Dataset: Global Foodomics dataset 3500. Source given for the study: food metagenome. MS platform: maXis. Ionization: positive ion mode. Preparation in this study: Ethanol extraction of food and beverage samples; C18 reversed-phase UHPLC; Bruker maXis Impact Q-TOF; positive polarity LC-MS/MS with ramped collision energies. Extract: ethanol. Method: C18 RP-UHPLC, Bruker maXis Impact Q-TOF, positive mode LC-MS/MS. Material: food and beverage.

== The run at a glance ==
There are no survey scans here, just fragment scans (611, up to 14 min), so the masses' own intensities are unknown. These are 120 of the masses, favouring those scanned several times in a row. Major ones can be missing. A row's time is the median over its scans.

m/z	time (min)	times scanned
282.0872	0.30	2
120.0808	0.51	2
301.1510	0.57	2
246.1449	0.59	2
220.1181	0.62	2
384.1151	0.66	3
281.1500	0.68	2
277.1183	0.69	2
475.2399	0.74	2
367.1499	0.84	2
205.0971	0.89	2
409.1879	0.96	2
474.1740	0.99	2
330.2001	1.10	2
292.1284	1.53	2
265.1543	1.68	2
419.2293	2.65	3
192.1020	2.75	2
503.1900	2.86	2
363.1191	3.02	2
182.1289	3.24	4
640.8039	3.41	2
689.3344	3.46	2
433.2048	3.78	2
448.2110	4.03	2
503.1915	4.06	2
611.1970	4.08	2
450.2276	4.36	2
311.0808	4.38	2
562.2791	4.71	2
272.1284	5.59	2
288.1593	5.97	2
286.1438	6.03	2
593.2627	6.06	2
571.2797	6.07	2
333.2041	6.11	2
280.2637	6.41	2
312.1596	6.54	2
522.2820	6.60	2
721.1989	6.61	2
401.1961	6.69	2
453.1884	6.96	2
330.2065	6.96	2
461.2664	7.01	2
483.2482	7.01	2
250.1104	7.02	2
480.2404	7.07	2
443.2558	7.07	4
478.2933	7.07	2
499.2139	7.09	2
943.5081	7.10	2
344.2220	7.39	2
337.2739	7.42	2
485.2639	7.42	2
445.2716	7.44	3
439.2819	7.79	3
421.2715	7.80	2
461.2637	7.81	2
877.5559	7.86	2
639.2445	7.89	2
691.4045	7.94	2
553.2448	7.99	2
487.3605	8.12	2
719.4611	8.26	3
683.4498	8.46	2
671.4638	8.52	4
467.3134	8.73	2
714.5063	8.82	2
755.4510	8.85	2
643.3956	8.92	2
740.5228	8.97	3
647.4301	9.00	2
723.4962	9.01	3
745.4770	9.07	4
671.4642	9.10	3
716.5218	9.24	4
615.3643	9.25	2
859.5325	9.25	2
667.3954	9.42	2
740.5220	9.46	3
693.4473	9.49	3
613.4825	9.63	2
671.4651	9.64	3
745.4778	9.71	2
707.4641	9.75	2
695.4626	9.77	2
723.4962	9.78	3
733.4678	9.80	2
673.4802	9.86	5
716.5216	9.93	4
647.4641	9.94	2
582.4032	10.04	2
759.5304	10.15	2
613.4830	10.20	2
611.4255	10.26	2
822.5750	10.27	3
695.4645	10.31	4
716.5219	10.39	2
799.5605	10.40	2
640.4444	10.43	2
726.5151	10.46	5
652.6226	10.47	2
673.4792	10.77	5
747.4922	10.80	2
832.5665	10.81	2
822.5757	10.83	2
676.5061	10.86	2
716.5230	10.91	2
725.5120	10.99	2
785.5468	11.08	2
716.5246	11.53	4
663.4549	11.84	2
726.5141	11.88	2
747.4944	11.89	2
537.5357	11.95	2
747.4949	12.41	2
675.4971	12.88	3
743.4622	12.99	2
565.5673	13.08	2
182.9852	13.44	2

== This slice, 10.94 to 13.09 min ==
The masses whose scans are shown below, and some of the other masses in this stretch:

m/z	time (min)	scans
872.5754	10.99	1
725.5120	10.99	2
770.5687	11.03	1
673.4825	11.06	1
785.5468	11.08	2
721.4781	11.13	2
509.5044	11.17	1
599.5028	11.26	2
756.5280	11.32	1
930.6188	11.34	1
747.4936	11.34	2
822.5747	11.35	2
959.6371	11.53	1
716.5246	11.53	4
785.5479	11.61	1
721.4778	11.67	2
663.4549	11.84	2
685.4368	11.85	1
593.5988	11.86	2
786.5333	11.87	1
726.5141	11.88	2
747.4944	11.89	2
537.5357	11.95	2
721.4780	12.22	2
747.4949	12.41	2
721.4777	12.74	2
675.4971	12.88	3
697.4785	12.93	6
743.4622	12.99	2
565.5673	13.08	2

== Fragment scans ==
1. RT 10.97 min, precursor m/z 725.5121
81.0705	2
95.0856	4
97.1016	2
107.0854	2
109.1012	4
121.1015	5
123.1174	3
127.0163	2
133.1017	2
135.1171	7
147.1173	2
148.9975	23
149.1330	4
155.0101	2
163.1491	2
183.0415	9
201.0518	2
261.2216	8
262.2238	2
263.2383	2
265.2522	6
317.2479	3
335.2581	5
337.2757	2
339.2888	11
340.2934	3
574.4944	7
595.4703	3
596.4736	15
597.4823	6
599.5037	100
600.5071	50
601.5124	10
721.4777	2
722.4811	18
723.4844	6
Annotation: C41H74O8P+; most likely C41H73O8P as [M+H]+. No structure assigned.
Assigned peaks:
- m/z 95.0856 C7H11+
- m/z 109.1012 C8H13+
- m/z 121.1015 C9H13+
- m/z 135.1171 C10H15+
- m/z 149.1330 C11H17+
- m/z 183.0415 C5H12O5P+
- m/z 261.2216 C18H29O+
- m/z 265.2522 C18H33O+
- m/z 335.2581 C21H35O3+
- m/z 339.2888 C21H39O3+
- m/z 599.5037 C39H67O4+

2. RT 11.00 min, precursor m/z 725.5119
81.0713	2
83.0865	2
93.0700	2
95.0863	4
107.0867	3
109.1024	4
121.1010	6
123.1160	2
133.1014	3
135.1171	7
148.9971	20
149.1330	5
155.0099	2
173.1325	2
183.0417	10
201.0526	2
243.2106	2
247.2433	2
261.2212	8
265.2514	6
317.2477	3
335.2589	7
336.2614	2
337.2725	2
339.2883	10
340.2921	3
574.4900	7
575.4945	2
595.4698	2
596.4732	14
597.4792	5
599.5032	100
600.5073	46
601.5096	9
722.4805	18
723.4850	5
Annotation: C41H74O8P+; most likely C41H73O8P as [M+H]+. No structure assigned.
Assigned peaks:
- m/z 95.0863 C7H11+
- m/z 121.1010 C9H13+
- m/z 135.1171 C10H15+
- m/z 149.1330 C11H17+
- m/z 183.0417 C5H12O5P+
- m/z 261.2212 C18H29O+
- m/z 335.2589 C21H35O3+
- m/z 339.2883 C21H39O3+
- m/z 599.5032 C39H67O4+

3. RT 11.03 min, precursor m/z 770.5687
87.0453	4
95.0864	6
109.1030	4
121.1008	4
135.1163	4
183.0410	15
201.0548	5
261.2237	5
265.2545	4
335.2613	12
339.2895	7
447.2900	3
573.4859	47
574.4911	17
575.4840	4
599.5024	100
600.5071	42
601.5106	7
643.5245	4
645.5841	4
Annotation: Ion formula probably C43H81NO8P+.
Assigned peaks:
- m/z 95.0864 C7H11+
- m/z 121.1008 C9H13+
- m/z 135.1163 C10H15+
- m/z 183.0410 C5H12O5P+
- m/z 201.0548 C12H9O3+
- m/z 335.2613 C24H33N+•
- m/z 339.2895 C21H39O3+
- m/z 573.4859 C37H65O4+
- m/z 599.5024 C39H67O4+

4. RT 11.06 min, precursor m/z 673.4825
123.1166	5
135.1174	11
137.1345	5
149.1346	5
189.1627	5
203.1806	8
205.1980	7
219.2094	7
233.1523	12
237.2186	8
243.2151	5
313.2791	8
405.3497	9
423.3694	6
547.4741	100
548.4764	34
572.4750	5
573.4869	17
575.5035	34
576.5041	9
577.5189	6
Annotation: Small ions: 135.1174 C10H15+, 123.1166 C9H15+.

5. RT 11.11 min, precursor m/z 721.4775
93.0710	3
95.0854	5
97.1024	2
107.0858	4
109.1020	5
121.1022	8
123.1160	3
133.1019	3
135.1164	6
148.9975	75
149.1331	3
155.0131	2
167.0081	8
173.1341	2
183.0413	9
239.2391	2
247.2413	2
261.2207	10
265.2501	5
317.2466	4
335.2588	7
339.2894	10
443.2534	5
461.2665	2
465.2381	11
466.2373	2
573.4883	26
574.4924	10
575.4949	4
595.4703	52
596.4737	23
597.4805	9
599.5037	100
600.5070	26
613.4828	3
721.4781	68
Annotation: C39H71NaO8P+; most likely C39H71O8P as [M+Na]+. No structure assigned. Likely class: Glycerophospholipids.
Assigned peaks:
- m/z 95.0854 C7H11+
- m/z 109.1020 C8H13+
- m/z 121.1022 C9H13+
- m/z 135.1164 C10H15+
- m/z 148.9975 C2H7NaO4P+
- m/z 167.0081 C2H9NaO5P+
- m/z 261.2207 C18H29O+
- m/z 265.2501 C16H34NaO+
- m/z 335.2588 C21H35O3+
- m/z 339.2894 C21H39O3+
- m/z 443.2534 C21H41NaO6P+
- m/z 465.2381 C23H39NaO6P+
- m/z 573.4883 C37H65O4+
- m/z 599.5037 C37H68NaO4+
- m/z 721.4781 C39H71NaO8P+ (precursor)

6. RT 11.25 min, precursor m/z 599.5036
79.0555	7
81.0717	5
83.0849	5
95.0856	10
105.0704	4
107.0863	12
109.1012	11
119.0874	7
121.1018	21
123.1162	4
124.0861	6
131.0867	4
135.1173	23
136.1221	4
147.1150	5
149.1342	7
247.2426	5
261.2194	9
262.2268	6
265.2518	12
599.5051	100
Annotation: Ion formula probably C39H67O4+.
Assigned peaks:
- m/z 83.0849 C6H11+
- m/z 95.0856 C7H11+
- m/z 105.0704 C8H9+
- m/z 107.0863 C8H11+
- m/z 109.1012 C8H13+
- m/z 121.1018 C9H13+
- m/z 123.1162 C9H15+
- m/z 135.1173 C10H15+
- m/z 247.2426 C18H31+
- m/z 265.2518 C18H33O+
- m/z 599.5051 C39H67O4+ (precursor)

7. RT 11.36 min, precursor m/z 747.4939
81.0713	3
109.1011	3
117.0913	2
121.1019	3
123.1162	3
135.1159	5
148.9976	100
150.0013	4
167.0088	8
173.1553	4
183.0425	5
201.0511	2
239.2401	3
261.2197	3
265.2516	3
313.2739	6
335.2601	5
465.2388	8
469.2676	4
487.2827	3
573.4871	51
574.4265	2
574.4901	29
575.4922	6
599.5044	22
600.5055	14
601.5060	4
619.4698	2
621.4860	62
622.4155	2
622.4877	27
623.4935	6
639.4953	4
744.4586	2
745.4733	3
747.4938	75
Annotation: C41H73NaO8P+; most likely C41H73O8P as [M+Na]+. No structure assigned. Likely class: Glycerophospholipids.
Assigned peaks:
- m/z 148.9976 C2H7NaO4P+
- m/z 167.0088 C2H9NaO5P+
- m/z 313.2739 C19H37O3+
- m/z 469.2676 C23H43NaO6P+
- m/z 599.5044 C39H67O4+
- m/z 747.4938 C41H73NaO8P+ (precursor)

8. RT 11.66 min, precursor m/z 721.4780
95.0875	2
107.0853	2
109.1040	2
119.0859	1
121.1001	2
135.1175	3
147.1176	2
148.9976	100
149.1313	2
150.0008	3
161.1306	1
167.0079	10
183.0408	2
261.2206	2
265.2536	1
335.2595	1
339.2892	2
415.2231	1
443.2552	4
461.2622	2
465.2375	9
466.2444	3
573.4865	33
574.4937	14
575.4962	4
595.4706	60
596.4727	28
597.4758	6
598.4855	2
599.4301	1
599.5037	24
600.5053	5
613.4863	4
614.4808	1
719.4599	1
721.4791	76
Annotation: C39H71NaO8P+; most likely C39H71O8P as [M+Na]+. No structure assigned. Likely class: Glycerophospholipids.
Assigned peaks:
- m/z 148.9976 C2H7NaO4P+
- m/z 167.0079 C2H9NaO5P+
- m/z 465.2375 C23H39NaO6P+
- m/z 599.5037 C37H68NaO4+
- m/z 721.4791 C39H71NaO8P+ (precursor)

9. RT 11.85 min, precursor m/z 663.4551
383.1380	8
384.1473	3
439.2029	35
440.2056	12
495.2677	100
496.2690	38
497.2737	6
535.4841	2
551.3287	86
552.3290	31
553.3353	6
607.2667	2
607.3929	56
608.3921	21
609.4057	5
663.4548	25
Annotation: [M+H]+ of Tris(2,4-di-tert-butylphenyl)phosphate (C42H63O4P); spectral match. CC(C)(C)c1ccc(OP(=O)(Oc2ccc(C(C)(C)C)cc2C(C)(C)C)Oc2ccc(C(C)(C)C)cc2C(C)(C)C)c(C(C)(C)C)c1 Stereochemistry is not determined. (Organic acids and derivatives > Organic phosphoric acids and derivatives).
Assigned peaks:
- m/z 439.2029 C26H32O4P+
- m/z 495.2677 C30H40O4P+
- m/z 551.3287 C34H48O4P+
- m/z 607.3929 C38H56O4P+ (C4H8 lost)
- m/z 663.4548 C42H64O4P+ (precursor)

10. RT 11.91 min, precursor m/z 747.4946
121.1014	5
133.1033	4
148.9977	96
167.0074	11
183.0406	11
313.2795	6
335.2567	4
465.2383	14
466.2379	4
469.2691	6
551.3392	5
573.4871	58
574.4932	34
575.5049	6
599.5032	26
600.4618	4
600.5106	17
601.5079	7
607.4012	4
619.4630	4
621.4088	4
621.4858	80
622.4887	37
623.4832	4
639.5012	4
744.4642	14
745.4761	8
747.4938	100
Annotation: [M+Na]+ of C41H73O8P: CCCCCC=CCC=CCCCCCCCC(=O)OCC(COP(=O)(O)OCC)OC(=O)CCCCCCCC=CCC=CCCCCC, or an isomer much like it. Likely class: Glycerophospholipids.
Assigned peaks:
- m/z 121.1014 C9H13+
- m/z 148.9977 C2H7NaO4P+
- m/z 167.0074 C2H9NaO5P+
- m/z 465.2383 C23H39NaO6P+
- m/z 469.2691 C23H43NaO6P+
- m/z 575.5049 C37H67O4+
- m/z 639.5012 C41H67O5+
- m/z 747.4938 C41H73NaO8P+ (precursor)
Candidates for C41H73O8P [M+Na]+, with the chance of each:
- CCCCCC=CCC=CCCCCCCCC(=O)OCC(COP(=O)(O)OCC)OC(=O)CCCCCCCC=CCC=CCCCCC (0.17)
- CCCCCC=CCC=CCC=CCC=CCCCC(=O)OC(COC(=O)CCCCCCCCCCCCCCC)COP(=O)(O)OCC (0.12)
- CCC=CCC=CCC=CCC=CCCC(=O)OC(COC(=O)CCCCCCCCCCCCCCCCCCC)COP(=O)(O)OCC (0.06)
- not listed (0.65)

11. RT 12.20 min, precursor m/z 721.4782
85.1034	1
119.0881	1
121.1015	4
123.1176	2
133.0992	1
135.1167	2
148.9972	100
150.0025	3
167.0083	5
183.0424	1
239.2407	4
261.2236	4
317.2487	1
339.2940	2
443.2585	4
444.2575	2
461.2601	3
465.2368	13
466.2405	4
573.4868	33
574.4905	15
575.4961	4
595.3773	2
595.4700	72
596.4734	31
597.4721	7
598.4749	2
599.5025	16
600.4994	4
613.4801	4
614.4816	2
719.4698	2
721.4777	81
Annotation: C39H71NaO8P+; most likely C39H71O8P as [M+Na]+. No structure assigned. Likely class: Glycerophospholipids.
Assigned peaks:
- m/z 148.9972 C2H7NaO4P+
- m/z 167.0083 C2H9NaO5P+
- m/z 465.2368 C23H39NaO6P+
- m/z 599.5025 C37H68NaO4+
- m/z 721.4777 C39H71NaO8P+ (precursor)

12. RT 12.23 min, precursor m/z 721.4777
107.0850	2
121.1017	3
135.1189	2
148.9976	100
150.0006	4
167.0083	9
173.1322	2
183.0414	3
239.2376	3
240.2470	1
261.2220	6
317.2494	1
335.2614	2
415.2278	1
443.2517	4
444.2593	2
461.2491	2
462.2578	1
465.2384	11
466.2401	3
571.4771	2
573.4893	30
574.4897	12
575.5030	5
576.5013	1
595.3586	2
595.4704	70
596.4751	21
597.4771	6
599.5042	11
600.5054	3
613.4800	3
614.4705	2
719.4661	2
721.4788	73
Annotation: C39H71NaO8P+; most likely C39H71O8P as [M+Na]+. No structure assigned. Likely class: Glycerophospholipids.
Assigned peaks:
- m/z 148.9976 C2H7NaO4P+
- m/z 167.0083 C2H9NaO5P+
- m/z 261.2220 C18H29O+
- m/z 465.2384 C23H39NaO6P+
- m/z 573.4893 C37H65O4+
- m/z 721.4788 C39H71NaO8P+ (precursor)

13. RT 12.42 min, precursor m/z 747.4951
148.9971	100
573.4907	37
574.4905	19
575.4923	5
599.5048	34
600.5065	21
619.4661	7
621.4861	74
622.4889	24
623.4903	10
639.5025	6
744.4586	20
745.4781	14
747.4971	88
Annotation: [M+Na]+ of C41H73O8P: CCCCCC=CCC=CCCCCCCCC(=O)OCC(COP(=O)(O)OCC)OC(=O)CCCCCCCC=CCC=CCCCCC, or an isomer much like it. Likely class: Glycerophospholipids.
Assigned peaks:
- m/z 148.9971 C2H7NaO4P+
- m/z 599.5048 C39H67O4+
- m/z 747.4971 C41H73NaO8P+ (precursor)
Candidates for C41H73O8P [M+Na]+, with the chance of each:
- CCCCCC=CCC=CCCCCCCCC(=O)OCC(COP(=O)(O)OCC)OC(=O)CCCCCCCC=CCC=CCCCCC (0.17)
- CCCCCC=CCC=CCC=CCC=CCCCC(=O)OC(COC(=O)CCCCCCCCCCCCCCC)COP(=O)(O)OCC (0.12)
- CCC=CCC=CCC=CCC=CCCC(=O)OC(COC(=O)CCCCCCCCCCCCCCCCCCC)COP(=O)(O)OCC (0.06)
- not listed (0.65)

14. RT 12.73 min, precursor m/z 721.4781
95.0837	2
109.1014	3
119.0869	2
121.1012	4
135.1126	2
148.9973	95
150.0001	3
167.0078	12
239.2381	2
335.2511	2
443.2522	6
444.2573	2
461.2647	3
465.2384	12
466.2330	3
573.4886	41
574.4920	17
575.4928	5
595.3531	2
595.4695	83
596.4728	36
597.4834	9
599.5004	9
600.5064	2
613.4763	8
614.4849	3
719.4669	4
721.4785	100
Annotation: C39H71NaO8P+; most likely C39H71O8P as [M+Na]+. No structure assigned. Likely class: Glycerophospholipids.
Assigned peaks:
- m/z 148.9973 C2H7NaO4P+
- m/z 167.0078 C2H9NaO5P+
- m/z 443.2522 C21H41NaO6P+
- m/z 465.2384 C23H39NaO6P+
- m/z 573.4886 C37H65O4+
- m/z 597.4834 C37H66NaO4+
- m/z 599.5004 C37H68NaO4+
- m/z 721.4785 C39H71NaO8P+ (precursor)

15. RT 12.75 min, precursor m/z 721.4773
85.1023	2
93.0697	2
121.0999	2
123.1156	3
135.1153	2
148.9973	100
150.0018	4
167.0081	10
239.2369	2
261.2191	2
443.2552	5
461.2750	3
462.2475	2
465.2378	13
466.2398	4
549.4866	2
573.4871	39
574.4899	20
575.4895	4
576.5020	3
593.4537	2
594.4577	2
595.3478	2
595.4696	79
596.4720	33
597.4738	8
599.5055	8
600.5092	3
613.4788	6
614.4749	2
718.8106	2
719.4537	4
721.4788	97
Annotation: C39H71NaO8P+; most likely C39H71O8P as [M+Na]+. No structure assigned. Likely class: Glycerophospholipids.
Assigned peaks:
- m/z 148.9973 C2H7NaO4P+
- m/z 167.0081 C2H9NaO5P+
- m/z 465.2378 C23H39NaO6P+
- m/z 613.4788 C37H66NaO5+
- m/z 721.4788 C39H71NaO8P+ (precursor)

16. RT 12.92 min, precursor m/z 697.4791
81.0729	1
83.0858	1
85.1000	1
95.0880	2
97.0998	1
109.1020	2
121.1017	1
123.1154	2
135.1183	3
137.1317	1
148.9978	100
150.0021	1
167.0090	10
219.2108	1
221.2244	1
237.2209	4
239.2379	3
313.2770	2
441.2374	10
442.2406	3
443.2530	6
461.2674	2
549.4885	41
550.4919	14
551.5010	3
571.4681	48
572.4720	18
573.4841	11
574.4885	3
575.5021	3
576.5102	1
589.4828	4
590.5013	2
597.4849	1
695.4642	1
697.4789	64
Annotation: [M+Na]+ of C37H71O8P: CCCCCCC=CCCCCCCCC(=O)OC(COC(=O)CCCCCCCCCCCCCCC)COP(=O)(O)OCC, or an isomer much like it. Likely class: Glycerophospholipids.
Assigned peaks:
- m/z 148.9978 C2H7NaO4P+
- m/z 167.0090 C2H9NaO5P+
- m/z 441.2374 C21H39NaO6P+
- m/z 443.2530 C21H41NaO6P+
- m/z 549.4885 C35H65O4+
- m/z 571.4681 C35H64NaO4+
- m/z 573.4841 C35H66NaO4+
- m/z 697.4789 C37H71NaO8P+ (precursor)
Candidates for C37H71O8P [M+Na]+, with the chance of each:
- CCCCCCC=CCCCCCCCC(=O)OC(COC(=O)CCCCCCCCCCCCCCC)COP(=O)(O)OCC (0.41)
- CCCCCCCCC=CCCCCCCCC(=O)OC(COC(=O)CCCCCCCCCCCCC)COP(=O)(O)OCC (0.06)
- CCCCC=CCCCCCCCC(=O)OC(COC(=O)CCCCCCCCCCCCCCCCC)COP(=O)(O)OCC (0.05)
- CCCCCC=CCCCCCCCC(=O)OC(COC(=O)CCCCCCCCCCCCCCCC)COP(=O)(O)OCC (0.03)
- not listed (0.45)

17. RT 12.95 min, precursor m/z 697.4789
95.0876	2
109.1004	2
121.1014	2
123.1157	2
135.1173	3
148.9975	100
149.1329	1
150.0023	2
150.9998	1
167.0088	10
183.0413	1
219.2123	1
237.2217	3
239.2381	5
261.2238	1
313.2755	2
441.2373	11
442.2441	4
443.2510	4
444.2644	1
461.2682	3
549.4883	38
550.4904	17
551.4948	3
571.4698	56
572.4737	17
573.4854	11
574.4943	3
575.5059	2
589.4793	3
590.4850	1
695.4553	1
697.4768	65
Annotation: [M+Na]+ of C37H71O8P: CCCCCCC=CCCCCCCCC(=O)OC(COC(=O)CCCCCCCCCCCCCCC)COP(=O)(O)OCC, or an isomer much like it. Likely class: Glycerophospholipids.
Assigned peaks:
- m/z 148.9975 C2H7NaO4P+
- m/z 167.0088 C2H9NaO5P+
- m/z 239.2381 C16H31O+
- m/z 441.2373 C21H39NaO6P+
- m/z 549.4883 C35H65O4+
- m/z 571.4698 C35H64NaO4+
- m/z 573.4854 C35H66NaO4+
- m/z 697.4768 C37H71NaO8P+ (precursor)
Candidates for C37H71O8P [M+Na]+, with the chance of each:
- CCCCCCC=CCCCCCCCC(=O)OC(COC(=O)CCCCCCCCCCCCCCC)COP(=O)(O)OCC (0.41)
- CCCCCCCCC=CCCCCCCCC(=O)OC(COC(=O)CCCCCCCCCCCCC)COP(=O)(O)OCC (0.06)
- CCCCC=CCCCCCCCC(=O)OC(COC(=O)CCCCCCCCCCCCCCCCC)COP(=O)(O)OCC (0.05)
- CCCCCC=CCCCCCCCC(=O)OC(COC(=O)CCCCCCCCCCCCCCCC)COP(=O)(O)OCC (0.03)
- not listed (0.45)

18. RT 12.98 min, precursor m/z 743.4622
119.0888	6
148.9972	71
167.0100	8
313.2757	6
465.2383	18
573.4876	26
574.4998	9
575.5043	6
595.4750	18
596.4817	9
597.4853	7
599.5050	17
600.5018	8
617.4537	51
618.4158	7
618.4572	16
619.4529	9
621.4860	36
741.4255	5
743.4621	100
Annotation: C41H69NaO8P+; most likely C41H69O8P as [M+Na]+. No structure assigned. Likely class: Glycerophospholipids.
Assigned peaks:
- m/z 148.9972 C2H7NaO4P+
- m/z 465.2383 C23H39NaO6P+
- m/z 575.5043 C37H67O4+
- m/z 596.4817 C39H64O4+•
- m/z 597.4853 C37H66NaO4+
- m/z 599.5050 C39H67O4+
- m/z 621.4860 C39H66NaO4+
- m/z 743.4621 C41H69NaO8P+ (precursor)
Candidates for C41H69O8P [M+Na]+, with the chance of each:
- CCC=CCC=CCC=CCCCCCCCC(=O)OCC(COP(=O)(O)OCC)OC(=O)CCCCCCCC=CCC=CCC=CCC (0.52)
- CCC=CCC=CCC=CCCCCCCCCCC(=O)OC(COC(=O)CCCCCC=CCC=CCC=CCC)COP(=O)(O)OCC (0.11)
- not listed (0.37)

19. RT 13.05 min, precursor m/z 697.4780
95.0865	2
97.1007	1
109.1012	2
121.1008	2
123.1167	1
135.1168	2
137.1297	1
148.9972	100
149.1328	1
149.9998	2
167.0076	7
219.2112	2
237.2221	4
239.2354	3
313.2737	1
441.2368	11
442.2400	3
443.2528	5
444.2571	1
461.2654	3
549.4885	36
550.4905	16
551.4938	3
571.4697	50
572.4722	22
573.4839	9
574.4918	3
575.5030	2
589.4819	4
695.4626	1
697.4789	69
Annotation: [M+Na]+ of C37H71O8P: CCCCCCC=CCCCCCCCC(=O)OC(COC(=O)CCCCCCCCCCCCCCC)COP(=O)(O)OCC, or an isomer much like it. Likely class: Glycerophospholipids.
Assigned peaks:
- m/z 148.9972 C2H7NaO4P+
- m/z 167.0076 C2H9NaO5P+
- m/z 441.2368 C21H39NaO6P+
- m/z 443.2528 C21H41NaO6P+
- m/z 549.4885 C35H65O4+
- m/z 571.4697 C35H64NaO4+
- m/z 573.4839 C35H66NaO4+
- m/z 697.4789 C37H71NaO8P+ (precursor)
Candidates for C37H71O8P [M+Na]+, with the chance of each:
- CCCCCCC=CCCCCCCCC(=O)OC(COC(=O)CCCCCCCCCCCCCCC)COP(=O)(O)OCC (0.41)
- CCCCCCCCC=CCCCCCCCC(=O)OC(COC(=O)CCCCCCCCCCCCC)COP(=O)(O)OCC (0.06)
- CCCCC=CCCCCCCCC(=O)OC(COC(=O)CCCCCCCCCCCCCCCCC)COP(=O)(O)OCC (0.05)
- CCCCCC=CCCCCCCCC(=O)OC(COC(=O)CCCCCCCCCCCCCCCC)COP(=O)(O)OCC (0.03)
- not listed (0.45)

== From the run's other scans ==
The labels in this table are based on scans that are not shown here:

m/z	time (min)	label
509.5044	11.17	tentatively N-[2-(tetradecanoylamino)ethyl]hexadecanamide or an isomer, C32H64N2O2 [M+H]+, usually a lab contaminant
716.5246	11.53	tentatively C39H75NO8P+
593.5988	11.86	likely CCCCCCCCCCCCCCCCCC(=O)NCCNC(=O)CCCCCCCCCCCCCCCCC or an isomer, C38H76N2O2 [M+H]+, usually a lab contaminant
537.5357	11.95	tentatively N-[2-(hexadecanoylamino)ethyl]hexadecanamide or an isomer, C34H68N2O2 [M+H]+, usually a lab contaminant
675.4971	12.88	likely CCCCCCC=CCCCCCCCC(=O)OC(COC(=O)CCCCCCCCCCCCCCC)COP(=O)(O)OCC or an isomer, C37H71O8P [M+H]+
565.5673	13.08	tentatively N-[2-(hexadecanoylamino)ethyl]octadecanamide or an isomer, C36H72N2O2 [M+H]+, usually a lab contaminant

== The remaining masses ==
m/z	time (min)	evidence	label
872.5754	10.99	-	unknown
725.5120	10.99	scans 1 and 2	probably C41H73O8P [M+H]+
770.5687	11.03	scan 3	tentatively C43H81NO8P+
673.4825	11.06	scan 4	unknown
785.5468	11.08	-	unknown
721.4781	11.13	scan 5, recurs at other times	probably C39H71O8P [M+Na]+ (perhaps background, or a peak's tail)
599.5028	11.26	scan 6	tentatively C39H67O4+
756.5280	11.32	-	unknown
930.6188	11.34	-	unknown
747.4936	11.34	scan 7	probably C41H73O8P [M+Na]+
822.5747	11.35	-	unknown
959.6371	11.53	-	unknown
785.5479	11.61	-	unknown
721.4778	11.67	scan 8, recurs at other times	probably C39H71O8P [M+Na]+ (perhaps background, or a peak's tail)
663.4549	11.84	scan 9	putatively Tris(2,4-di-tert-butylphenyl)phosphate, C42H63O4P [M+H]+, usually a lab contaminant
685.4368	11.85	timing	probably [M+Na]+ of the molecule that gives 663.4549 (putatively Tris(2,4-di-tert-butylphenyl)phosphate), usually a lab contaminant
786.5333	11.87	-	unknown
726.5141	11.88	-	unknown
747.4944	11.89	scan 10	CCCCCC=CCC=CCCCCCCCC(=O)OCC(COP(=O)(O)OCC)OC(=O)CCCCCCCC=CCC=CCCCCC or an isomer, C41H73O8P [M+Na]+
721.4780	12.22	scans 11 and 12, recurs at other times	probably C39H71O8P [M+Na]+ (perhaps background, or a peak's tail)
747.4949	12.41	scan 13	CCCCCC=CCC=CCCCCCCCC(=O)OCC(COP(=O)(O)OCC)OC(=O)CCCCCCCC=CCC=CCCCCC or an isomer, C41H73O8P [M+Na]+
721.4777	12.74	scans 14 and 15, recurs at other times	probably C39H71O8P [M+Na]+ (perhaps background, or a peak's tail)
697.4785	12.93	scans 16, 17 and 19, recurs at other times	CCCCCCC=CCCCCCCCC(=O)OC(COC(=O)CCCCCCCCCCCCCCC)COP(=O)(O)OCC or an isomer, C37H71O8P [M+Na]+ (perhaps background, or a peak's tail)
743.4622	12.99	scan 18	probably C41H69O8P [M+Na]+

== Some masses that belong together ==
- At 11.84 min, 2 masses probably come from one molecule, putatively Tris(2,4-di-tert-butylphenyl)phosphate (C42H63O4P), usually a lab contaminant: 663.4549 [M+H]+ and 685.4368 [M+Na]+.